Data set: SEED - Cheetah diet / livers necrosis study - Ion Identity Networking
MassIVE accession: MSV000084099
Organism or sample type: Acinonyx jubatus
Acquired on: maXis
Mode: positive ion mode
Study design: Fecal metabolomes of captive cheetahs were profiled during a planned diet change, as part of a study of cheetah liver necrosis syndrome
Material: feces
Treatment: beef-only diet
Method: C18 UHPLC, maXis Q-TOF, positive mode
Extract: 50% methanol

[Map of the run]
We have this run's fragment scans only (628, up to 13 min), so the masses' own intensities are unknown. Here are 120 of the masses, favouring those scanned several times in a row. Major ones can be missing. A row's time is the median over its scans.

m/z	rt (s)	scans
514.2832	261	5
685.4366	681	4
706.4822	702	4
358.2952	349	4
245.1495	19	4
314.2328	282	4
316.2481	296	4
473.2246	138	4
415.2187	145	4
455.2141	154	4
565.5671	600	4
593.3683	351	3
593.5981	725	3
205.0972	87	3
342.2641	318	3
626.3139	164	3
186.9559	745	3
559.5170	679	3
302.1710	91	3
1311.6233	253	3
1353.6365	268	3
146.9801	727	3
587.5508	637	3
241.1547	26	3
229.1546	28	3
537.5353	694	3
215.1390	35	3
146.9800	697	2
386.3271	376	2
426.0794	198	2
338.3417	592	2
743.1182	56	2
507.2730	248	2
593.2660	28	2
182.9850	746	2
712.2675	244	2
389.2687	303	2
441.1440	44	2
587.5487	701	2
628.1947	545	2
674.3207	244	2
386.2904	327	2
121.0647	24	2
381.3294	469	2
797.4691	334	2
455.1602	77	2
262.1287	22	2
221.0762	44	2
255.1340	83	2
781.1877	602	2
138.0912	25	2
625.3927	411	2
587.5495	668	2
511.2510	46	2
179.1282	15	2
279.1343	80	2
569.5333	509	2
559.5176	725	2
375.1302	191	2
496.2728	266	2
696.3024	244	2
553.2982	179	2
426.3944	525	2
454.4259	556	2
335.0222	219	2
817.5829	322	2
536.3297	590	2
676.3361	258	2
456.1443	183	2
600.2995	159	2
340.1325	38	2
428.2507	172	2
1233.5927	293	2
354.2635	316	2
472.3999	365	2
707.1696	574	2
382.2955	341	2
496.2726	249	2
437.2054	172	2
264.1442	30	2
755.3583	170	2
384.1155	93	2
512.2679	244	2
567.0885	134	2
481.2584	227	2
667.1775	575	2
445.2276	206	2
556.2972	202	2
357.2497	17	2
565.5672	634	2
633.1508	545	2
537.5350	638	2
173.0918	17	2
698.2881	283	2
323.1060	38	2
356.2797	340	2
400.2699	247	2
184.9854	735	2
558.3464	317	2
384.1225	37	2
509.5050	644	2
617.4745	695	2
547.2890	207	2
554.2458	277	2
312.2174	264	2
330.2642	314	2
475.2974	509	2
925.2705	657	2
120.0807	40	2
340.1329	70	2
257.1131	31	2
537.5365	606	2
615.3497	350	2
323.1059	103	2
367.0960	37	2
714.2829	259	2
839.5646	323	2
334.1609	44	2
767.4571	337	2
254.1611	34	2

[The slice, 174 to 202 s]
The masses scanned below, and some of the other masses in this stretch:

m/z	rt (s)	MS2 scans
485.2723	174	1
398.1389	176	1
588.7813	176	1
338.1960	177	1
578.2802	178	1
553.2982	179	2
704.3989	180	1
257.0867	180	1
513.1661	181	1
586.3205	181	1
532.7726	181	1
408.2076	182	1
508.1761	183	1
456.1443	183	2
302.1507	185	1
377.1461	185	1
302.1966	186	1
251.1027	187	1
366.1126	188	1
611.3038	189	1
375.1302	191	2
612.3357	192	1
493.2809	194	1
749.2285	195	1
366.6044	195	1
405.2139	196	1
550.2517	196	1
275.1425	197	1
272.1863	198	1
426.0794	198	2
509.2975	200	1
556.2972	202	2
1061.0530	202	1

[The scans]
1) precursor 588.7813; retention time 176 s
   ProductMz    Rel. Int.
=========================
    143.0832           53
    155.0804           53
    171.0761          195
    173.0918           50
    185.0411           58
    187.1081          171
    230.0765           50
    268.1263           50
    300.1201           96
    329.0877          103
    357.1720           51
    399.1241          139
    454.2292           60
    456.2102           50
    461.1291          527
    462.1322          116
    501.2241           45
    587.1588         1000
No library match. No confident formula. By mass alone: 173.0918 C7H13N2O3+, 171.0761 C7H11N2O3+.

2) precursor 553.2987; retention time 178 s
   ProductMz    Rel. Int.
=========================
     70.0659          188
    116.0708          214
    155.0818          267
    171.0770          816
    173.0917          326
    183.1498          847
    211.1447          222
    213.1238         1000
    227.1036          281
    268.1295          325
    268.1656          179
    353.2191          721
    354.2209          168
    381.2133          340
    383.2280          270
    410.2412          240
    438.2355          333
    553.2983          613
Best ion formula, uncertain: C25H41N6O8+. This ion alone may not settle the call. Estimated probability 0.60.
Fragment ions: 553.2983: precursor; 438.2355: C20H32N5O6+; 383.2280: C18H31N4O5+; 381.2133: C18H29N4O5+; 353.2191: C17H29N4O4+; 268.1656: C13H22N3O3+; 268.1295: C12H18N3O4+; 213.1238: C10H17N2O3+; 211.1447: C11H19N2O2+; 183.1498: C10H19N2O+; 173.0917: C7H13N2O3+; 171.0770: C7H11N2O3+; 155.0818: C7H11N2O2+; 116.0708: C5H10NO2+; 70.0659: C4H8N+

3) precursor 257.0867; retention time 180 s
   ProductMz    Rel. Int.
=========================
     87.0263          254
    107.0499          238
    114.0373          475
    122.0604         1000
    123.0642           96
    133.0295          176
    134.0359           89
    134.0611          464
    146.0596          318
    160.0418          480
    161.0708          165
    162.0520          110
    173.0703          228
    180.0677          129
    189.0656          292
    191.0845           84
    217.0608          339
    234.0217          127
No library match. No confident formula.

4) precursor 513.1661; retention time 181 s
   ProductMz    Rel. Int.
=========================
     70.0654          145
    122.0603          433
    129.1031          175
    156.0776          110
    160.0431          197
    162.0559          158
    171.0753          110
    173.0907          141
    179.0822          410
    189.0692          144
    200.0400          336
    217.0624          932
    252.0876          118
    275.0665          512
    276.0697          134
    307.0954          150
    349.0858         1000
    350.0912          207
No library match. No confident formula. By mass alone: 122.0603 C7H8NO+, 70.0654 C4H8N+.

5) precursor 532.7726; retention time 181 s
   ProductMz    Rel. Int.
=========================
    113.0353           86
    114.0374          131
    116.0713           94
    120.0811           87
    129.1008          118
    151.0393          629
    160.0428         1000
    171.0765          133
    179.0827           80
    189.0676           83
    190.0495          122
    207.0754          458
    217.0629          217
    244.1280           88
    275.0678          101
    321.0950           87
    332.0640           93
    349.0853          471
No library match. No confident formula. By mass alone: 171.0765 C7H11N2O3+, 120.0811 C8H10N+.

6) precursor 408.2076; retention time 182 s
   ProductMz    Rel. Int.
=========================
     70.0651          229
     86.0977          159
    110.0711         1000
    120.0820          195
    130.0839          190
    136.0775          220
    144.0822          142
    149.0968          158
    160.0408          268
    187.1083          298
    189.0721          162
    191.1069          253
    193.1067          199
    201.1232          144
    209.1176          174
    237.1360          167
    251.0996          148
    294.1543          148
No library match. No confident formula. By mass alone: 110.0711 C5H8N3+, 70.0651 C4H8N+. Commonly read as 110.0711 (histidine immonium), 70.0651 (proline immonium), though other structures fit.

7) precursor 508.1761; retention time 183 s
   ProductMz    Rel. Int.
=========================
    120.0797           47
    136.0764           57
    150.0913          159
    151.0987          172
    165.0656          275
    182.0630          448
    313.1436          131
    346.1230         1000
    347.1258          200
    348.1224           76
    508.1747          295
Best ion formula, uncertain: C23H30N3O8S+. Estimated probability 0.63.
Fragment ions: 508.1747: precursor; 346.1230: C19H22O4S+•; 182.0630: C9H12NOS+; 165.0656: C8H9N2O2+; 151.0987: C9H13NO+•; 150.0913: C9H12NO+; 136.0764: C8H10NO+
Ranked candidates for C23H29N3O8S [M+H]+: 0.11 COc1cc2[nH]c(SCc3ncc(C)c(OC)c3C)nc2cc1OC1OC(CO)C(O)C(O)C1O (in silico); 0.89 other

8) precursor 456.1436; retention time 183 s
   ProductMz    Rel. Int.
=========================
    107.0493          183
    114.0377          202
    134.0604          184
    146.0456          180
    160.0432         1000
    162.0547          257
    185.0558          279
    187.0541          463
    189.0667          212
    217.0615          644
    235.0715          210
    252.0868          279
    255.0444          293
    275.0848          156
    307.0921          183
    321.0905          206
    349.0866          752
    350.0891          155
Best ion formula, uncertain: C19H26N3O8S+. Estimated probability 0.65.
Fragment ions: 321.0905: C15H17N2O4S+; 307.0921: C14H15N2O6+; 275.0848: C14H15N2O2S+; 255.0444: C10H11N2O4S+; 252.0868: C12H14NO5+; 235.0715: C11H11N2O4+; 217.0615: C11H9N2O3+; 189.0667: C10H9N2O2+; 185.0558: C7H9N2O4+; 162.0547: C9H8NO2+; 160.0432: C6H10NO2S+; 146.0456: C5H8NO4+; 134.0604: C8H8NO+; 114.0377: C5H8NS+; 107.0493: C7H7O+

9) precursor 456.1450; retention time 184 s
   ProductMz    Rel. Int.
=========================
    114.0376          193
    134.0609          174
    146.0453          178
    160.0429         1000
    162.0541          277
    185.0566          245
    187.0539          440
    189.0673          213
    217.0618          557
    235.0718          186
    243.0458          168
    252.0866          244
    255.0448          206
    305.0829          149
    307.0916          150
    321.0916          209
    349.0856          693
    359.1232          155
Best ion formula, uncertain: C19H26N3O8S+. Estimated probability 0.65.
Fragment ions: 359.1232: C18H19N2O6+; 349.0856: C16H17N2O5S+; 307.0916: C14H15N2O6+; 305.0829: C14H15N3O3S+•; 252.0866: C12H14NO5+; 243.0458: C12H9N3OS+•; 235.0718: C11H11N2O4+; 185.0566: C7H9N2O4+; 162.0541: C9H8NO2+; 160.0429: C6H10NO2S+; 146.0453: C5H8NO4+; 134.0609: C8H8NO+; 114.0376: C5H8NS+

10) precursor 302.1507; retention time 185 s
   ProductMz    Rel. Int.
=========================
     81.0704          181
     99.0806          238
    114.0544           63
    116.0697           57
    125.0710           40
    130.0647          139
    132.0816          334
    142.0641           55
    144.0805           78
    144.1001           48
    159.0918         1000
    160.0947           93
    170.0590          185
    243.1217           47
Likely trp-pro, NC(Cc1c[nH]c2ccccc12)C(=O)N1CCCC1C(=O)O or a close isomer (C16H19N3O3, [M+H]+). Estimated probability 0.82.
Fragment ions: 170.0590: C11H8NO+; 159.0918: C10H11N2+; 144.0805: C10H10N+; 132.0816: C9H10N+; 130.0647: C9H8N+; 125.0710: C6H9N2O+; 116.0697: C5H10NO2+; 114.0544: C5H8NO2+; 99.0806: C6H11O+; 81.0704: C6H9+

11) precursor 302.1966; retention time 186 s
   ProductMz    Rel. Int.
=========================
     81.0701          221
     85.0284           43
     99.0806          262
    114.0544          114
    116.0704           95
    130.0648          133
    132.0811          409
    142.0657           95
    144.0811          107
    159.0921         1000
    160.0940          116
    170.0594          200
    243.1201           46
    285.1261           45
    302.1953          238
Best ion formula, uncertain: C15H28NO5+. A better scan would help confirm this.

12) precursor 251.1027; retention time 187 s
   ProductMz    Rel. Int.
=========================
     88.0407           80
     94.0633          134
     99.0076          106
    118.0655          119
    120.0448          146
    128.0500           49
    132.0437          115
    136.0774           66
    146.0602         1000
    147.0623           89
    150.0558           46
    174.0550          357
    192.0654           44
Likely 2-acetamido-4-(2-aminophenyl)-4-oxobutanoic acid, CC(=O)NC(CC(=O)c1ccccc1N)C(=O)O (C12H14N2O4, [M+H]+). Estimated probability 0.85. Likely class: Organooxygen compounds.
Fragment ions: 192.0654: C10H10NO3+ from *C(CC(=O)c1ccccc1N)C(=O)O; 174.0550: C10H8NO2+ loss of C2H7NO2; 150.0558: C8H8NO2+; 146.0602: C9H8NO+; 132.0437: C8H6NO+; 128.0500: C9H6N+; 120.0448: C7H6NO+ from *C(=O)c1ccccc1N; 118.0655: C8H8N+; 99.0076: C4H3O3+
Ranked candidates for C12H14N2O4 [M+H]+: 0.85 2-acetamido-4-(2-aminophenyl)-4-oxobutanoic acid, CC(=O)NC(CC(=O)c1ccccc1N)C(=O)O; 0.15 other

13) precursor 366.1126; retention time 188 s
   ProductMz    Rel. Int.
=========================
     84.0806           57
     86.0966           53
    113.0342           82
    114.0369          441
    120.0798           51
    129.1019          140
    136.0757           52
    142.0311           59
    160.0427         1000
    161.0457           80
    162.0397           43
Level 3: related to the [M+H]+ ion of Phenethicillin, CC(Oc1ccccc1)C(=O)NC1C(=O)N2C1SC(C)(C)C2C(=O)O, with +N -CH (+0.9952 Da). Likely C16H19N3O5S, observed as [M+H]+. The scaffold is a hypothesis.
Fragment ions: 162.0397: C5H8NO5+; 160.0427: C6H10NO2S+; 142.0311: C6H8NOS+; 114.0369: C5H8NS+; 113.0342: C4H5N2O2+

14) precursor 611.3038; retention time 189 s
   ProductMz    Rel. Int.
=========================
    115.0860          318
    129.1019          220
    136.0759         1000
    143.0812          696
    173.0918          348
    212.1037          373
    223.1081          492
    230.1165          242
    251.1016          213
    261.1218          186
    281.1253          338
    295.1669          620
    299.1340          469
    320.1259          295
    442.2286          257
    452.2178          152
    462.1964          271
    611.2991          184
Best ion formula, uncertain: C27H43N6O10+. Estimated probability 0.89. Likely class: Polypeptides.
Fragment ions: 611.2991: precursor; 462.1964: C18H30N4O10+•; 452.2178: C25H30N3O5+; 442.2286: C19H32N5O7+; 295.1669: C16H19N6+; 281.1253: C12H17N4O4+; 261.1218: C12H15N5O2+•; 230.1165: C12H14N4O+•; 223.1081: C11H15N2O3+; 212.1037: C9H14N3O3+; 173.0918: C7H13N2O3+; 143.0812: C6H11N2O2+; 136.0759: C8H10NO+; 129.1019: C6H13N2O+; 115.0860: C5H11N2O+

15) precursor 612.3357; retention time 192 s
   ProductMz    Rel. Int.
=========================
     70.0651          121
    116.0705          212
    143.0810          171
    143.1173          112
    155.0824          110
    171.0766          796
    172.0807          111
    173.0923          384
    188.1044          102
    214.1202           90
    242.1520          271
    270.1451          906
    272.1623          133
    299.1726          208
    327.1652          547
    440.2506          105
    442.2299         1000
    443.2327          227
Best ion formula, uncertain: C27H46N7O9+. Estimated probability 0.69.
Fragment ions: 442.2299: C19H32N5O7+; 440.2506: C20H34N5O6+; 327.1652: C13H27O9+; 299.1726: C15H25NO5+•; 272.1623: C13H18N7+; 270.1451: C12H20N3O4+; 173.0923: C7H13N2O3+; 171.0766: C7H11N2O3+; 155.0824: C7H11N2O2+; 143.1173: C7H15N2O+; 143.0810: C6H11N2O2+; 116.0705: C5H10NO2+; 70.0651: C4H8N+

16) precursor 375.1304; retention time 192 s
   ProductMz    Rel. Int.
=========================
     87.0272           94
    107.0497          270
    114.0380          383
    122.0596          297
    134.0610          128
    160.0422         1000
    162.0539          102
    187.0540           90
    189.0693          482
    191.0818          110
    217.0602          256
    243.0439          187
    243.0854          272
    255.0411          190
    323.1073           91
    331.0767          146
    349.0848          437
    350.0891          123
Ion formula C17H19N4O6+; adduct and structure open. A better scan would help confirm this.

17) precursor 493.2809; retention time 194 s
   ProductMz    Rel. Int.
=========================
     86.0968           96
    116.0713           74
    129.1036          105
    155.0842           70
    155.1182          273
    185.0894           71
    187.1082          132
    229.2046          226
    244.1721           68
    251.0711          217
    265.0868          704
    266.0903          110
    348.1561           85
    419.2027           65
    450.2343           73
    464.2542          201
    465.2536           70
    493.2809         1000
Ion C28H37N4O4+, likely [M+H]+ of C28H36N4O4; structure open. Estimated probability 0.89.
Fragment ions: 493.2809: precursor; 464.2542: C27H34N3O4+ loss of CH3N; 265.0868: C17H13O3+; 251.0711: C16H11O3+; 187.1082: C8H15N2O3+; 155.1182: C8H15N2O+; 116.0713: C5H10NO2+; 86.0968: C5H12N+
Ranked candidates for C28H36N4O4 [M+H]+: 0.27 O=C1C2c3cc(ccc3OC2c2ccc(O)cc2)C2CC(O)=NCCCN1CCCCNCCCN2; 0.15 O=C1CC2NCCCNCCCCN(CCCN1)C(=O)C=Cc1ccc(O)c(c1)Oc1ccc2cc1; 0.14 O=C1CC2NCCCNCCCCN(CCCN1)C(=O)C1c3c(cccc32)OC1c1ccc(O)cc1; 0.44 other

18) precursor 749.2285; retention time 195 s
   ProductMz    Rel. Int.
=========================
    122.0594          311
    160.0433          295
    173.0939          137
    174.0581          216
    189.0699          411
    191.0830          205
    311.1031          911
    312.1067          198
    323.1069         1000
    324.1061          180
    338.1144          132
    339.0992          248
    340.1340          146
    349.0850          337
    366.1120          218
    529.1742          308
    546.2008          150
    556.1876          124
Ion C32H41N6O11S2+, likely [M+H]+ of C32H40N6O11S2; structure open. Estimated probability 0.89.
Fragment ions: 174.0581: C7H12NO2S+; 173.0939: C10H11N3+•; 160.0433: C6H10NO2S+; 122.0594: C7H8NO+
Ranked candidates for C32H40N6O11S2 [M+H]+: 0.35 CC1(C)SC(C(NC(=O)C(NC(=O)C(NC(=O)C(N)c2ccc(O)cc2)C2NC(C(=O)O)C(C)(C)S2)c2ccc(O)cc2)C(=O)O)NC1C(=O)O; 0.06 CC1(C)SC(CNC(=O)C(NC(=O)C(NC(=O)C(NC(=O)O)c2ccc(O)cc2)C2NC(C(=O)O)C(C)(C)S2)c2ccc(O)cc2)NC1C(=O)O (in silico); 0.03 CC1(C)SC(CN(C(=O)O)C(=O)C(NC(=O)C(NC(=O)C(N)c2ccc(O)cc2)C2NC(C(=O)O)C(C)(C)S2)c2ccc(O)cc2)NC1C(=O)O (in silico); 0.56 other

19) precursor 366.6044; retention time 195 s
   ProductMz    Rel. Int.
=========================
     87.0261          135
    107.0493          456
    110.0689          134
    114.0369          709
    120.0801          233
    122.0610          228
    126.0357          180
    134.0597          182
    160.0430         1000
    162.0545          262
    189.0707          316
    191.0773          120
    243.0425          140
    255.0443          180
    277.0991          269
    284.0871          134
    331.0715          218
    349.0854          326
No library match. No confident formula. By mass alone: 134.0597 C8H8NO+, 107.0493 C7H7O+.

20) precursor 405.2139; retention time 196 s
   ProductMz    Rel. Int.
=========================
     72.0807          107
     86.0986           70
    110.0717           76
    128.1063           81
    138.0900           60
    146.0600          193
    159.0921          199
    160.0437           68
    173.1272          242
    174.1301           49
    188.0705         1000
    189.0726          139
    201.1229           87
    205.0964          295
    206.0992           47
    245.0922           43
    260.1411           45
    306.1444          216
Likely CC(C)C(N)C(=O)NC(C(=O)NC(Cc1c[nH]c2ccccc12)C(=O)O)C(C)O or a close isomer (C20H28N4O5, [M+H]+). Estimated probability 0.73.
Fragment ions: 306.1444: C15H20N3O4+ loss of C5H9NO; 245.0922: C13H13N2O3+; 205.0964: C11H13N2O2+; 201.1229: C9H17N2O3+; 188.0705: C11H10NO2+; 159.0921: C10H11N2+; 146.0600: C9H8NO+; 128.1063: C7H14NO+; 110.0717: C5H8N3+; 72.0807: C4H10N+

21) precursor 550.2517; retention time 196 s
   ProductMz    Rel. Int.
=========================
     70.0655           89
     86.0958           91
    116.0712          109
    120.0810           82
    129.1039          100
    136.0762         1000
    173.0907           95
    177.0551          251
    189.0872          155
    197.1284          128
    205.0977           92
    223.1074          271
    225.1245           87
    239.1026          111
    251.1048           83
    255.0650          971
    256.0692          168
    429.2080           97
Ion C25H36N5O9+, likely [M+H]+ of C25H35N5O9; structure open. Estimated probability 0.77.
Fragment ions: 255.0650: C15H11O4+; 239.1026: C11H15N2O4+; 223.1074: C11H15N2O3+; 205.0977: C11H13N2O2+; 197.1284: C10H17N2O2+; 189.0872: C7H13N2O4+; 177.0551: C10H9O3+; 136.0762: C8H10NO+; 120.0810: C8H10N+; 116.0712: C5H10NO2+; 86.0958: C5H12N+; 70.0655: C4H8N+

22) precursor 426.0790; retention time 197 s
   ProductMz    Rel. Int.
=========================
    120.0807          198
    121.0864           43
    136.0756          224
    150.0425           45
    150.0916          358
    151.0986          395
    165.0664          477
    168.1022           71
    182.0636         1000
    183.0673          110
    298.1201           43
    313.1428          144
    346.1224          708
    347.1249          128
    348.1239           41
Ion C17H20N3O6S2+, likely [M+H]+ of C17H19N3O6S2; structure open. Estimated probability 0.75.
Fragment ions: 346.1224: C17H20N3O3S+ loss of SO3; 313.1428: C17H19N3O3+•; 182.0636: C9H12NOS+; 168.1022: C9H14NO2+; 165.0664: C8H9N2O2+; 151.0986: C9H13NO+•; 150.0916: C9H12NO+; 136.0756: C8H10NO+; 120.0807: C8H10N+

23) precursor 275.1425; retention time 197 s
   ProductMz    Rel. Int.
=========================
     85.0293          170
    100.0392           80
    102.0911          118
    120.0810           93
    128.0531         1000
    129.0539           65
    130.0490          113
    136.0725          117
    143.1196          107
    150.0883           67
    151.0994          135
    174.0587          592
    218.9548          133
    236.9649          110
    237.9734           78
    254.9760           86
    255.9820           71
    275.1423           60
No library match. Formula candidates: C12H23N2O3S+, score 0.43. By mass alone: 102.0911 C5H12NO+, 100.0392 C4H6NO2+.

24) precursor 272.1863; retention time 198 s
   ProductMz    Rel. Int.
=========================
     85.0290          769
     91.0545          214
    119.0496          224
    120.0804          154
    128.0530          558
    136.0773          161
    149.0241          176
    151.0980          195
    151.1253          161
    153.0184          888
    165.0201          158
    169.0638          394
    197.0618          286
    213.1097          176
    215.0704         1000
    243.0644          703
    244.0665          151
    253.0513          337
Best ion formula, uncertain: C14H26NO4+. A better scan would help confirm this.

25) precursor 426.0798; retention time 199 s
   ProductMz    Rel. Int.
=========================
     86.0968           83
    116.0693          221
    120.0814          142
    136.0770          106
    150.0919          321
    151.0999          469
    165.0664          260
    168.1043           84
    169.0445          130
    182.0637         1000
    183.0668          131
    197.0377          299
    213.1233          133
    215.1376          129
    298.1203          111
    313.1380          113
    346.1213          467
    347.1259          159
Ion C17H20N3O6S2+, likely [M+H]+ of C17H19N3O6S2; structure open. Estimated probability 0.70.
Fragment ions: 346.1213: C17H20N3O3S+ loss of SO3; 182.0637: C9H12NOS+; 169.0445: C3H9N2O6+; 165.0664: C8H9N2O2+; 151.0999: C9H13NO+•; 150.0919: C9H12NO+; 120.0814: C8H10N+; 86.0968: C5H12N+

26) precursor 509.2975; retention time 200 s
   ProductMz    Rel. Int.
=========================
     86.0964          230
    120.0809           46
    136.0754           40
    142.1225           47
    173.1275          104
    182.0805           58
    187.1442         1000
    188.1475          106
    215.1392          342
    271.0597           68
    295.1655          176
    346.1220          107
Ion C25H41N4O7+, likely [M+H]+ of C25H40N4O7; structure open. Estimated probability 0.85.
Fragment ions: 295.1655: C15H23N2O4+; 271.0597: C15H11O5+; 215.1392: C10H19N2O3+; 187.1442: C9H19N2O2+; 182.0805: C9H12NO3+; 173.1275: C8H17N2O2+; 142.1225: C8H16NO+; 136.0754: C8H10NO+; 120.0809: C8H10N+; 86.0964: C5H12N+

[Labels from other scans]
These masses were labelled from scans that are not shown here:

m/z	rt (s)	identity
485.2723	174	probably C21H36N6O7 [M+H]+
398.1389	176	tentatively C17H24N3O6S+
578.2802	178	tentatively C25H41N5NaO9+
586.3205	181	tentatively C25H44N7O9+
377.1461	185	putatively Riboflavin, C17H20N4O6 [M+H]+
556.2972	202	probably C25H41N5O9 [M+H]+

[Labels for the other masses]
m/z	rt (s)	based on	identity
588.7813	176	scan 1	unknown
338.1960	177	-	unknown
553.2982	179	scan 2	tentatively C25H41N6O8+
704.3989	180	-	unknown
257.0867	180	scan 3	unknown
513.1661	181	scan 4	unknown
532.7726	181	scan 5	unknown
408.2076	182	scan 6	unknown
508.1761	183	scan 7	tentatively C23H30N3O8S+
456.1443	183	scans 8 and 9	tentatively C19H26N3O8S+
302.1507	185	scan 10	likely trp-pro or an isomer, C16H19N3O3 [M+H]+
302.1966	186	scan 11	tentatively C15H28NO5+
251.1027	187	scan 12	likely 2-acetamido-4-(2-aminophenyl)-4-oxobutanoic acid, C12H14N2O4 [M+H]+
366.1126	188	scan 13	probably C16H19N3O5S [M+H]+
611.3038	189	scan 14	tentatively C27H43N6O10+
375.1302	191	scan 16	probably C17H19N4O6+
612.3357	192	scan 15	tentatively C27H46N7O9+
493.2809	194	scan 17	probably C28H36N4O4 [M+H]+
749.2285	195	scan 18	probably C32H40N6O11S2 [M+H]+
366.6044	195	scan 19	unknown
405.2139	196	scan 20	likely CC(C)C(N)C(=O)NC(C(=O)NC(Cc1c[nH]c2ccccc12)C(=O)O)C(C)O or an isomer, C20H28N4O5 [M+H]+
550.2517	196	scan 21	probably C25H35N5O9 [M+H]+
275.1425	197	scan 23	unknown
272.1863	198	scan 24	tentatively C14H26NO4+
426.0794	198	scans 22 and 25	probably C17H19N3O6S2 [M+H]+
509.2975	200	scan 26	probably C25H40N4O7 [M+H]+
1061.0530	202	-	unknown